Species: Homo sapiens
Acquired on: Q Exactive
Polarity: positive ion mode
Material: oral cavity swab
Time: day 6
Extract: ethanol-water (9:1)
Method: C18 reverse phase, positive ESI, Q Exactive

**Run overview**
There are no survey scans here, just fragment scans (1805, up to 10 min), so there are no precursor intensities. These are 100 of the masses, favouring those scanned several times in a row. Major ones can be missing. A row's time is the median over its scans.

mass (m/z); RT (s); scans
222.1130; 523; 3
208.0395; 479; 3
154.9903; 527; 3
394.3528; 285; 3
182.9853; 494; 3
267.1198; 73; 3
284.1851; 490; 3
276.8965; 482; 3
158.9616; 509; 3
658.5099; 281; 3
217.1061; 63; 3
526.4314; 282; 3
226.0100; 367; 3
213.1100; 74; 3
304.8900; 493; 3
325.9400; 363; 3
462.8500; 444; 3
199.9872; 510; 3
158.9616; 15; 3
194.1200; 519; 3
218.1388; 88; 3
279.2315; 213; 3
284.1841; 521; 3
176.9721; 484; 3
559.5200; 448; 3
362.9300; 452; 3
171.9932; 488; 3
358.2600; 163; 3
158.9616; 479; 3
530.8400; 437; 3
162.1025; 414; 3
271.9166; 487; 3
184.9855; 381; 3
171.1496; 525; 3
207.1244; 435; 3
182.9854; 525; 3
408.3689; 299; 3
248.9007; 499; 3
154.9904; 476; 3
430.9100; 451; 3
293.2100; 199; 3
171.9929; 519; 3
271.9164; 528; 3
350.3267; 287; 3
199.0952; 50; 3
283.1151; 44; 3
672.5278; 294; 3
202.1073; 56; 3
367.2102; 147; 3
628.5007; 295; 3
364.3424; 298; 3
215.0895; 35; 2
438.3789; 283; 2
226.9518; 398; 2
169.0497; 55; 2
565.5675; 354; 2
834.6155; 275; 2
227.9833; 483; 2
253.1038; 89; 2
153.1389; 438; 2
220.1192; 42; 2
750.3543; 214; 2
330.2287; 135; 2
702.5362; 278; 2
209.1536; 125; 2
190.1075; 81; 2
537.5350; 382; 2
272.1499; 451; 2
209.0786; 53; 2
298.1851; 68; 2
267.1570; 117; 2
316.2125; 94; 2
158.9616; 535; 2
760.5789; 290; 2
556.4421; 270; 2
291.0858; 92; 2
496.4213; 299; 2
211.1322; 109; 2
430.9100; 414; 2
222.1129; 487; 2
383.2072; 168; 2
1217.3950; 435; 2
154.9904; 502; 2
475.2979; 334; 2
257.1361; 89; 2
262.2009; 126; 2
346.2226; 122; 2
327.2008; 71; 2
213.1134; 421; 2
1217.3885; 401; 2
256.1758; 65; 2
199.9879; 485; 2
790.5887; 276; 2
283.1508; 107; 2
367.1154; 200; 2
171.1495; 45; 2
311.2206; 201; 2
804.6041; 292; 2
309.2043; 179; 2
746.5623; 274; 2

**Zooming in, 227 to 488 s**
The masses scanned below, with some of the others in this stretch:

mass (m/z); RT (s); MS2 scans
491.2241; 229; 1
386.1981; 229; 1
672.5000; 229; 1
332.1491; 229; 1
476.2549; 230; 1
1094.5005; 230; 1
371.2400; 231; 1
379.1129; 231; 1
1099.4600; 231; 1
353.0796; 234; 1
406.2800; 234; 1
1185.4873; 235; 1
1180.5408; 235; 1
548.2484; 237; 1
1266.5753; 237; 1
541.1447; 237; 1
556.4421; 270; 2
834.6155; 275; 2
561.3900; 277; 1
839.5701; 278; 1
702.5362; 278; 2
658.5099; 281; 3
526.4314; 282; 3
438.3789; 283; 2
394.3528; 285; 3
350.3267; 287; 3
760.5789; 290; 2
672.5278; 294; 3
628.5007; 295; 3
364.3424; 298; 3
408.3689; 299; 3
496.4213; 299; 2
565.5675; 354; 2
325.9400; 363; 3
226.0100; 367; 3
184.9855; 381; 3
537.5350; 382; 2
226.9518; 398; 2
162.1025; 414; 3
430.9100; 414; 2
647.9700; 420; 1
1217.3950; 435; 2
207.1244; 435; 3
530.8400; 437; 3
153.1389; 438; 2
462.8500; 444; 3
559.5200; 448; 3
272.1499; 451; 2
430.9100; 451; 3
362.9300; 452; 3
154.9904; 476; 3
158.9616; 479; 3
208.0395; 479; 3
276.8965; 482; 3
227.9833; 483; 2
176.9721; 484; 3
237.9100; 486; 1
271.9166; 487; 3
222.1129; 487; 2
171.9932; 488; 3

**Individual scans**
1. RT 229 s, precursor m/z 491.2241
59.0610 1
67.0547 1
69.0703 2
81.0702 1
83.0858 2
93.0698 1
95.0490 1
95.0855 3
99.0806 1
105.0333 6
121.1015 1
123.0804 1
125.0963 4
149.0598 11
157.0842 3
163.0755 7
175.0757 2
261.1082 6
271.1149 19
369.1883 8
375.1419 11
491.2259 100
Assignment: Likely formula C24H36O9 ([M+Na]+, ion C24H36NaO9+). Confidence 0.89.
Annotated peaks: 491.2259: C24H36NaO9+ precursor | 375.1419: C18H24NaO7+ | 369.1883: C17H30NaO7+ | 271.1149: C11H20NaO6+ | 175.0757: C11H11O2+ | 163.0755: C10H11O2+ | 157.0842: C6H14NaO3+ | 149.0598: C9H9O2+ | 125.0963: C8H13O+ | 123.0804: C8H11O+ | 121.1015: C9H13+ | 105.0333: C7H5O+ | 99.0806: C6H11O+ | 95.0855: C7H11+ | 95.0490: C6H7O+ | 93.0698: C7H9+ | 83.0858: C6H11+ | 81.0702: C6H9+ | 69.0703: C5H9+ | 67.0547: C5H7+

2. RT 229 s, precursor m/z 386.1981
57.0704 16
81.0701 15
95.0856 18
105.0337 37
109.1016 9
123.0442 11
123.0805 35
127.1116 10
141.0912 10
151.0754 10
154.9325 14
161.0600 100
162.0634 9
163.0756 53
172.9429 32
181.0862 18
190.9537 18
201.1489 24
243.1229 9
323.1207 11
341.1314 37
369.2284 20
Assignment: Ion formula probably C22H28NO5+. This ion alone may not settle the call. Confidence 0.51.
Annotated peaks: 243.1229: C12H19O5+ | 201.1489: C11H21O3+ | 181.0862: C10H13O3+ | 163.0756: C10H11O2+ | 161.0600: C10H9O2+ | 151.0754: C9H11O2+ | 141.0912: C8H13O2+ | 127.1116: C8H15O+ | 123.0805: C8H11O+ | 123.0442: C7H7O2+ | 109.1016: C8H13+ | 105.0337: C7H5O+ | 95.0856: C7H11+ | 81.0701: C6H9+ | 57.0704: C4H9+

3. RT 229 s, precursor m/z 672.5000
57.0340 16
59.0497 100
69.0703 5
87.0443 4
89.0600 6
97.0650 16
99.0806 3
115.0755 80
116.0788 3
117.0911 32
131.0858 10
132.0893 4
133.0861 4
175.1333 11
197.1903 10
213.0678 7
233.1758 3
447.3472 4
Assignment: Fragments with one fitting formula: 131.0858 C10H11+, 89.0600 C4H9O2+, 59.0497 C3H7O+, 57.0340 C3H5O+. Ranked ion formulas (unconfirmed): C44H66NO4+ 0.13; C37H71NO7P+ 0.12. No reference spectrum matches.

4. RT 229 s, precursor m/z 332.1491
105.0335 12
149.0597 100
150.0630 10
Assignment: Tentatively Diethylene glycol dibenzoate, O=C(OCCOCCOC(=O)c1ccccc1)c1ccccc1 (C18H18O5, [M+NH4]+). Confidence 0.70. Class: Benzene and substituted derivatives.
Possible structures for C18H18O5 [M+NH4]+ (probability): Diethylene glycol dibenzoate, O=C(OCCOCCOC(=O)c1ccccc1)c1ccccc1 (70%) | none of these (30%)
Annotated peaks: 149.0597: C9H9O2+ | 105.0335: C7H5O+

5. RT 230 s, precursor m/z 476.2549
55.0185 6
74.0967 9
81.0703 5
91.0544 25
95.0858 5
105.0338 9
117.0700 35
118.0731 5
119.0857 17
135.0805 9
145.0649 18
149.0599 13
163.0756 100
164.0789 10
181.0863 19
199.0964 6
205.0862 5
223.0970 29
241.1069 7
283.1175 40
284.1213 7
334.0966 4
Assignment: Fragments with one fitting formula: 119.0857 C9H11+, 117.0700 C9H9+, 91.0544 C7H7+, 81.0703 C6H9+, 74.0967 C4H12N+, 55.0185 C3H3O+. Formula: undetermined. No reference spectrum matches.

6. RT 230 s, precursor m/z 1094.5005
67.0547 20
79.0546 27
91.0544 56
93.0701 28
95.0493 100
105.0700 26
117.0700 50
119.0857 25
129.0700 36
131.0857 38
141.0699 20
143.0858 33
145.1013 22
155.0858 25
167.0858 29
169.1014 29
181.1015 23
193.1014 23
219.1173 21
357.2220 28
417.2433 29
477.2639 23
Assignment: Fragments with one fitting formula: 169.1014 C13H13+, 155.0858 C12H11+, 145.1013 C11H13+, 143.0858 C11H11+, 141.0699 C11H9+, 131.0857 C10H11+, 129.0700 C10H9+, 119.0857 C9H11+, 117.0700 C9H9+, 105.0700 C8H9+, 93.0701 C7H9+, 91.0544 C7H7+, 79.0546 C6H7+, 67.0547 C5H7+. Formula: undetermined. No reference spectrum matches.

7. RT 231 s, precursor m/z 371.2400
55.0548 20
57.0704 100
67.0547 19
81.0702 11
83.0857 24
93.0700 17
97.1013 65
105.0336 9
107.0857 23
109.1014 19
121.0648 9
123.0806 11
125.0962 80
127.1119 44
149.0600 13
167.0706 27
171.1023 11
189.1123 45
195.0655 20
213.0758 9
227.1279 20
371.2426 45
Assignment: Ion formula probably C20H35O6+. Confidence 0.88.
Annotated peaks: 371.2426: C20H35O6+ precursor | 227.1279: C12H19O4+ | 213.0758: C10H13O5+ | 195.0655: C10H11O4+ | 189.1123: C9H17O4+ | 171.1023: C9H15O3+ | 167.0706: C9H11O3+ | 149.0600: C9H9O2+ | 127.1119: C8H15O+ | 125.0962: C8H13O+ | 123.0806: C8H11O+ | 121.0648: C8H9O+ | 109.1014: C8H13+ | 107.0857: C8H11+ | 105.0336: C7H5O+ | 97.1013: C7H13+ | 93.0700: C7H9+ | 83.0857: C6H11+ | 81.0702: C6H9+ | 67.0547: C5H7+ | 57.0704: C4H9+ | 55.0548: C4H7+

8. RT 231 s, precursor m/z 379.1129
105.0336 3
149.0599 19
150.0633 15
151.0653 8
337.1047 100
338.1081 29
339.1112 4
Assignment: Likely formula C20H20O6 ([M+Na]+, ion C20H20NaO6+). Confidence 0.89.
Annotated peaks: 337.1047: C18H18NaO5+ | 149.0599: C9H9O2+

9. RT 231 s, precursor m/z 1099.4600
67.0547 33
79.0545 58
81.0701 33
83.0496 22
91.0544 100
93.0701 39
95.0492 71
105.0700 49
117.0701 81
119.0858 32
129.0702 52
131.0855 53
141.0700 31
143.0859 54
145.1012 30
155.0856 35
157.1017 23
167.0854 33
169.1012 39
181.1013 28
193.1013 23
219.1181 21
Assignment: Fragments with one fitting formula: 169.1012 C13H13+, 157.1017 C12H13+, 155.0856 C12H11+, 145.1012 C11H13+, 143.0859 C11H11+, 141.0700 C11H9+, 131.0855 C10H11+, 129.0702 C10H9+, 119.0858 C9H11+, 117.0701 C9H9+, 105.0700 C8H9+, 93.0701 C7H9+, 91.0544 C7H7+, 83.0496 C5H7O+, 81.0701 C6H9+, 79.0545 C6H7+, 67.0547 C5H7+. Formula: undetermined. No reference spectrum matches.

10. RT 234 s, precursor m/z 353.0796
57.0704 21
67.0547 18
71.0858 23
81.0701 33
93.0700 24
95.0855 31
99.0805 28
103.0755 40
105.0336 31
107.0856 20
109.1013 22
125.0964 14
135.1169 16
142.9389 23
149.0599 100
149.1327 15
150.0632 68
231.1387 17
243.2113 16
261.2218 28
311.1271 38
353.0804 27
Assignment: Elutes with scan 4, and together they fit one molecule, C18H18O5, as [M+NH4]+ there and [M+K]+ here. Going by this scan only: Ion formula probably C15H17N2O6S+. The call may need more than this one scan. Confidence 0.50.
Annotated peaks: 353.0804: C15H17N2O6S+ precursor | 149.0599: C9H9O2+ | 125.0964: C8H13O+ | 109.1013: C8H13+ | 107.0856: C8H11+ | 105.0336: C7H5O+ | 103.0755: C5H11O2+ | 99.0805: C6H11O+ | 95.0855: C7H11+ | 93.0700: C7H9+ | 81.0701: C6H9+ | 71.0858: C5H11+ | 67.0547: C5H7+ | 57.0704: C4H9+

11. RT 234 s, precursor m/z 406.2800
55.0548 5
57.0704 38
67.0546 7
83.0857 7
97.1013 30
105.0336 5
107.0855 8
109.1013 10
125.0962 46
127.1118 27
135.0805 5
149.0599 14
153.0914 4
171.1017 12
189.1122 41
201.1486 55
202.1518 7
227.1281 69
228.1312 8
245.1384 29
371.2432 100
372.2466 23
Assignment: Ion formula probably C20H40NO7+.
Annotated peaks: 371.2432: C20H35O6+ | 245.1384: C12H21O5+ | 201.1486: C11H21O3+ | 189.1122: C9H17O4+ | 171.1017: C9H15O3+ | 153.0914: C9H13O2+ | 149.0599: C9H9O2+ | 135.0805: C9H11O+ | 127.1118: C8H15O+ | 125.0962: C8H13O+ | 109.1013: C8H13+ | 107.0855: C8H11+ | 105.0336: C7H5O+ | 97.1013: C7H13+ | 83.0857: C6H11+ | 67.0546: C5H7+ | 57.0704: C4H9+ | 55.0548: C4H7+

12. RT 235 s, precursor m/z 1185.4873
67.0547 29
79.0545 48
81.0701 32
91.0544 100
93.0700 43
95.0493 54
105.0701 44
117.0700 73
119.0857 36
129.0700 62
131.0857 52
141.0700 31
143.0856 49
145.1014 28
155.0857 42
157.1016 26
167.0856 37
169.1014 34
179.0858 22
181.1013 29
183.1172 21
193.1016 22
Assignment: Fragments with one fitting formula: 169.1014 C13H13+, 157.1016 C12H13+, 155.0857 C12H11+, 145.1014 C11H13+, 143.0856 C11H11+, 141.0700 C11H9+, 131.0857 C10H11+, 129.0700 C10H9+, 119.0857 C9H11+, 117.0700 C9H9+, 105.0701 C8H9+, 93.0700 C7H9+, 91.0544 C7H7+, 81.0701 C6H9+, 79.0545 C6H7+, 67.0547 C5H7+. Formula: undetermined. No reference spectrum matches.

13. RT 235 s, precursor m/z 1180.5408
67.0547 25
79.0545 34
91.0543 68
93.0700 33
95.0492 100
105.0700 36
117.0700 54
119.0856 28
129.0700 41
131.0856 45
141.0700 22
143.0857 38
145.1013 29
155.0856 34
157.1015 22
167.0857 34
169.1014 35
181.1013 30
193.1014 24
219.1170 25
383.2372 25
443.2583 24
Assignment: Fragments with one fitting formula: 169.1014 C13H13+, 157.1015 C12H13+, 155.0856 C12H11+, 145.1013 C11H13+, 143.0857 C11H11+, 141.0700 C11H9+, 131.0856 C10H11+, 129.0700 C10H9+, 119.0856 C9H11+, 117.0700 C9H9+, 105.0700 C8H9+, 93.0700 C7H9+, 91.0543 C7H7+, 79.0545 C6H7+, 67.0547 C5H7+. Formula: undetermined. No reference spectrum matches.

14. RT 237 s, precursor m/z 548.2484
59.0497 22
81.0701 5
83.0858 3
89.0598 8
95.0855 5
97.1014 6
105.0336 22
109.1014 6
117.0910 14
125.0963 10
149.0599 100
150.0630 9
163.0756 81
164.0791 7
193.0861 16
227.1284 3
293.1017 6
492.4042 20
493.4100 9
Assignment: Ion formula probably C28H38NO10+. Confidence 0.57.
Annotated peaks: 293.1017: C15H17O6+ | 193.0861: C11H13O3+ | 163.0756: C10H11O2+ | 149.0599: C9H9O2+ | 125.0963: C8H13O+ | 117.0910: C6H13O2+ | 109.1014: C8H13+ | 105.0336: C7H5O+ | 97.1014: C7H13+ | 95.0855: C7H11+ | 89.0598: C4H9O2+ | 81.0701: C6H9+ | 59.0497: C3H7O+

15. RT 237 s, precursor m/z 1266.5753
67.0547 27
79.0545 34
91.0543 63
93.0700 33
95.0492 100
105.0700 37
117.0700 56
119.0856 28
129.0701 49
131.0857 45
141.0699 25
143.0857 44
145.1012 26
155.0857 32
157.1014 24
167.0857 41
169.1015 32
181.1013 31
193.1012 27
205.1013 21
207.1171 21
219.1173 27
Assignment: Fragments with one fitting formula: 169.1015 C13H13+, 157.1014 C12H13+, 155.0857 C12H11+, 145.1012 C11H13+, 143.0857 C11H11+, 141.0699 C11H9+, 131.0857 C10H11+, 129.0701 C10H9+, 119.0856 C9H11+, 117.0700 C9H9+, 105.0700 C8H9+, 93.0700 C7H9+, 91.0543 C7H7+, 79.0545 C6H7+, 67.0547 C5H7+. Formula: undetermined. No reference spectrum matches.

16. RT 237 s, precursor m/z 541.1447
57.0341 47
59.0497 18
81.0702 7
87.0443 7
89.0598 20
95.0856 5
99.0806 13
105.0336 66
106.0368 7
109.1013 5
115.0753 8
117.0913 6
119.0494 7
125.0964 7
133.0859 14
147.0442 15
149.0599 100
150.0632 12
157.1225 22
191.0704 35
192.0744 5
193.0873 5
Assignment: Fragments with one fitting formula: 125.0964 C8H13O+, 117.0913 C6H13O2+, 109.1013 C8H13+, 95.0856 C7H11+, 89.0598 C4H9O2+, 87.0443 C4H7O2+, 81.0702 C6H9+, 59.0497 C3H7O+, 57.0341 C3H5O+. Formula: undetermined. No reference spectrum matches.

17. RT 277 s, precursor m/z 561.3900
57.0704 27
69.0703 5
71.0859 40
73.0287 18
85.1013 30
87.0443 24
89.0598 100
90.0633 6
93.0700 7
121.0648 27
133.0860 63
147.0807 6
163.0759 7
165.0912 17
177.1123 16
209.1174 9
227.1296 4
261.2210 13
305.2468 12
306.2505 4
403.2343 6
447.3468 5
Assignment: Fragments with one fitting formula: 93.0700 C7H9+, 89.0598 C4H9O2+, 87.0443 C4H7O2+, 85.1013 C6H13+, 73.0287 C3H5O2+, 71.0859 C5H11+, 57.0704 C4H9+. Ranked ion formulas (unconfirmed): C30H58O7P+ 0.29. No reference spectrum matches.

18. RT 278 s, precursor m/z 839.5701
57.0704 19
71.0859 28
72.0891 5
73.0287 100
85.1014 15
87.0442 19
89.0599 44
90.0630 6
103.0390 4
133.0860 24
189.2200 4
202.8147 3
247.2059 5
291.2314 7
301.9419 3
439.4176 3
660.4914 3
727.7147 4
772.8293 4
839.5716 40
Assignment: Likely formula C41H84O15 ([M+Na]+, ion C41H84NaO15+). This ion alone may not settle the call. Confidence 0.73.
Annotated peaks: 839.5716: C41H84NaO15+ precursor | 247.2059: C17H27O+ | 133.0860: C6H13O3+ | 103.0390: C4H7O3+ | 89.0599: C4H9O2+ | 87.0442: C4H7O2+ | 85.1014: C6H13+ | 73.0287: C3H5O2+ | 71.0859: C5H11+ | 57.0704: C4H9+

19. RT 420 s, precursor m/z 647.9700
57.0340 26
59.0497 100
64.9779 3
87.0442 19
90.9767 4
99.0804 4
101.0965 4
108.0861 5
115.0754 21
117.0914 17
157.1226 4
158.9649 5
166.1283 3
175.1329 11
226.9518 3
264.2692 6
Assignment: Fragments with one fitting formula: 117.0914 C6H13O2+, 87.0442 C4H7O2+, 59.0497 C3H7O+, 57.0340 C3H5O+. Formula: undetermined. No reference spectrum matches.

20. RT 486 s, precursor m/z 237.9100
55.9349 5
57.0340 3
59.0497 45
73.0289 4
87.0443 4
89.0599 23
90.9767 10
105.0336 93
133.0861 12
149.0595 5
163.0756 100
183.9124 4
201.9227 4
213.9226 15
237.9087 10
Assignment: Formula: undetermined. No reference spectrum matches.

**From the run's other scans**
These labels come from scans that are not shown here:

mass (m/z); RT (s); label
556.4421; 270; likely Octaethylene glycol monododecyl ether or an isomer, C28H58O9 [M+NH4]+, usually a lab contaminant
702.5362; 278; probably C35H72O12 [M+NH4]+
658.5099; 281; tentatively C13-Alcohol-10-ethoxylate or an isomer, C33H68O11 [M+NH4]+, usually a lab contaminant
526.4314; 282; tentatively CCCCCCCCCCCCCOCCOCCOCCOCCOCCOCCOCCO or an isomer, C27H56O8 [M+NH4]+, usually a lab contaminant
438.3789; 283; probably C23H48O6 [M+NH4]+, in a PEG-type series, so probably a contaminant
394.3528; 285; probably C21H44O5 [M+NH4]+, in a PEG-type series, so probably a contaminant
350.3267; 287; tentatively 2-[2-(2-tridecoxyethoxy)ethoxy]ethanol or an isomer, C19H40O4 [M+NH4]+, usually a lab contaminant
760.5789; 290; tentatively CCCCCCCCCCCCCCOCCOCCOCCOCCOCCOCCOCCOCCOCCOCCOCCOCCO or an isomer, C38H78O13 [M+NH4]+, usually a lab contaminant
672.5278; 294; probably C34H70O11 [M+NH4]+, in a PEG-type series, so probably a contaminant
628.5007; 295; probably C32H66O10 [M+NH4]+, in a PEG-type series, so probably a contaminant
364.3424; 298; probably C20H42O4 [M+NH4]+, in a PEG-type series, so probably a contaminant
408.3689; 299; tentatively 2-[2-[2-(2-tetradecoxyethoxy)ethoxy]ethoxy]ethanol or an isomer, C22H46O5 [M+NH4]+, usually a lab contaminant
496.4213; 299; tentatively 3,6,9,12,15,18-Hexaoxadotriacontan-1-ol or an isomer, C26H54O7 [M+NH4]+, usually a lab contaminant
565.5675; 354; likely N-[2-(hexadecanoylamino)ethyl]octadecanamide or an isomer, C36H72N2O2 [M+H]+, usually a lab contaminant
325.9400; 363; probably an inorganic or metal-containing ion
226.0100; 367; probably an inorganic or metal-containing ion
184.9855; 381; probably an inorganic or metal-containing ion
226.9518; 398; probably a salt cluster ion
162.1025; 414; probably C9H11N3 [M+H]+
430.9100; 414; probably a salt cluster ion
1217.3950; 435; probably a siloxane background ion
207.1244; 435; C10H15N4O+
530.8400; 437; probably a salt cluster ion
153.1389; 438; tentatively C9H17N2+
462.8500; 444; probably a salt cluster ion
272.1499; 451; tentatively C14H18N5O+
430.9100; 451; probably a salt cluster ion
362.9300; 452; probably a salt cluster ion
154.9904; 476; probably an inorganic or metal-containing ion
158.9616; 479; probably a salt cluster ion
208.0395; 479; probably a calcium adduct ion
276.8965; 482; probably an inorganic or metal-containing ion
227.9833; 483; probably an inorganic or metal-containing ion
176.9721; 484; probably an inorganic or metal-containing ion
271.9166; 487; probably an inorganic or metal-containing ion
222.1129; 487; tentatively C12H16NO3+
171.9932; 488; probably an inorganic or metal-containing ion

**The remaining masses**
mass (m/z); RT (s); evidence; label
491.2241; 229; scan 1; probably C24H36O9 [M+Na]+
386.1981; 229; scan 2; tentatively C22H28NO5+
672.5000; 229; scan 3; unlabelled
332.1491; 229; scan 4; tentatively Diethylene glycol dibenzoate, C18H18O5 [M+NH4]+, usually a lab contaminant
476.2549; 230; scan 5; unlabelled
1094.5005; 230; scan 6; unlabelled
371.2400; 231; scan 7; tentatively C20H35O6+
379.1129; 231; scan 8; probably C20H20O6 [M+Na]+
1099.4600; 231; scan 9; unlabelled
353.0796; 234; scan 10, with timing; tentatively C15H17N2O6S+, though it may just be [M+K]+ of the molecule that gives 332.1491 (tentatively Diethylene glycol dibenzoate), usually a lab contaminant
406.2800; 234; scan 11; tentatively C20H40NO7+
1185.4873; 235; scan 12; unlabelled
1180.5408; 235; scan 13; unlabelled
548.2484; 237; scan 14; tentatively C28H38NO10+
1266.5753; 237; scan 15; unlabelled
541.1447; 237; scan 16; unlabelled
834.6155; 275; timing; probably [M+NH4]+ of the molecule that gives 839.5701 (C41H84O15)
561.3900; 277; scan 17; unlabelled
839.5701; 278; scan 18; probably C41H84O15 [M+Na]+
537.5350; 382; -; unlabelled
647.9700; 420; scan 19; unlabelled
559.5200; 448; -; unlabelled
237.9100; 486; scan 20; unlabelled

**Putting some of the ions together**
- At 278 s, 2 masses probably come from one molecule, C41H84O15: 839.5701 [M+Na]+ and 834.6155 [M+NH4]+.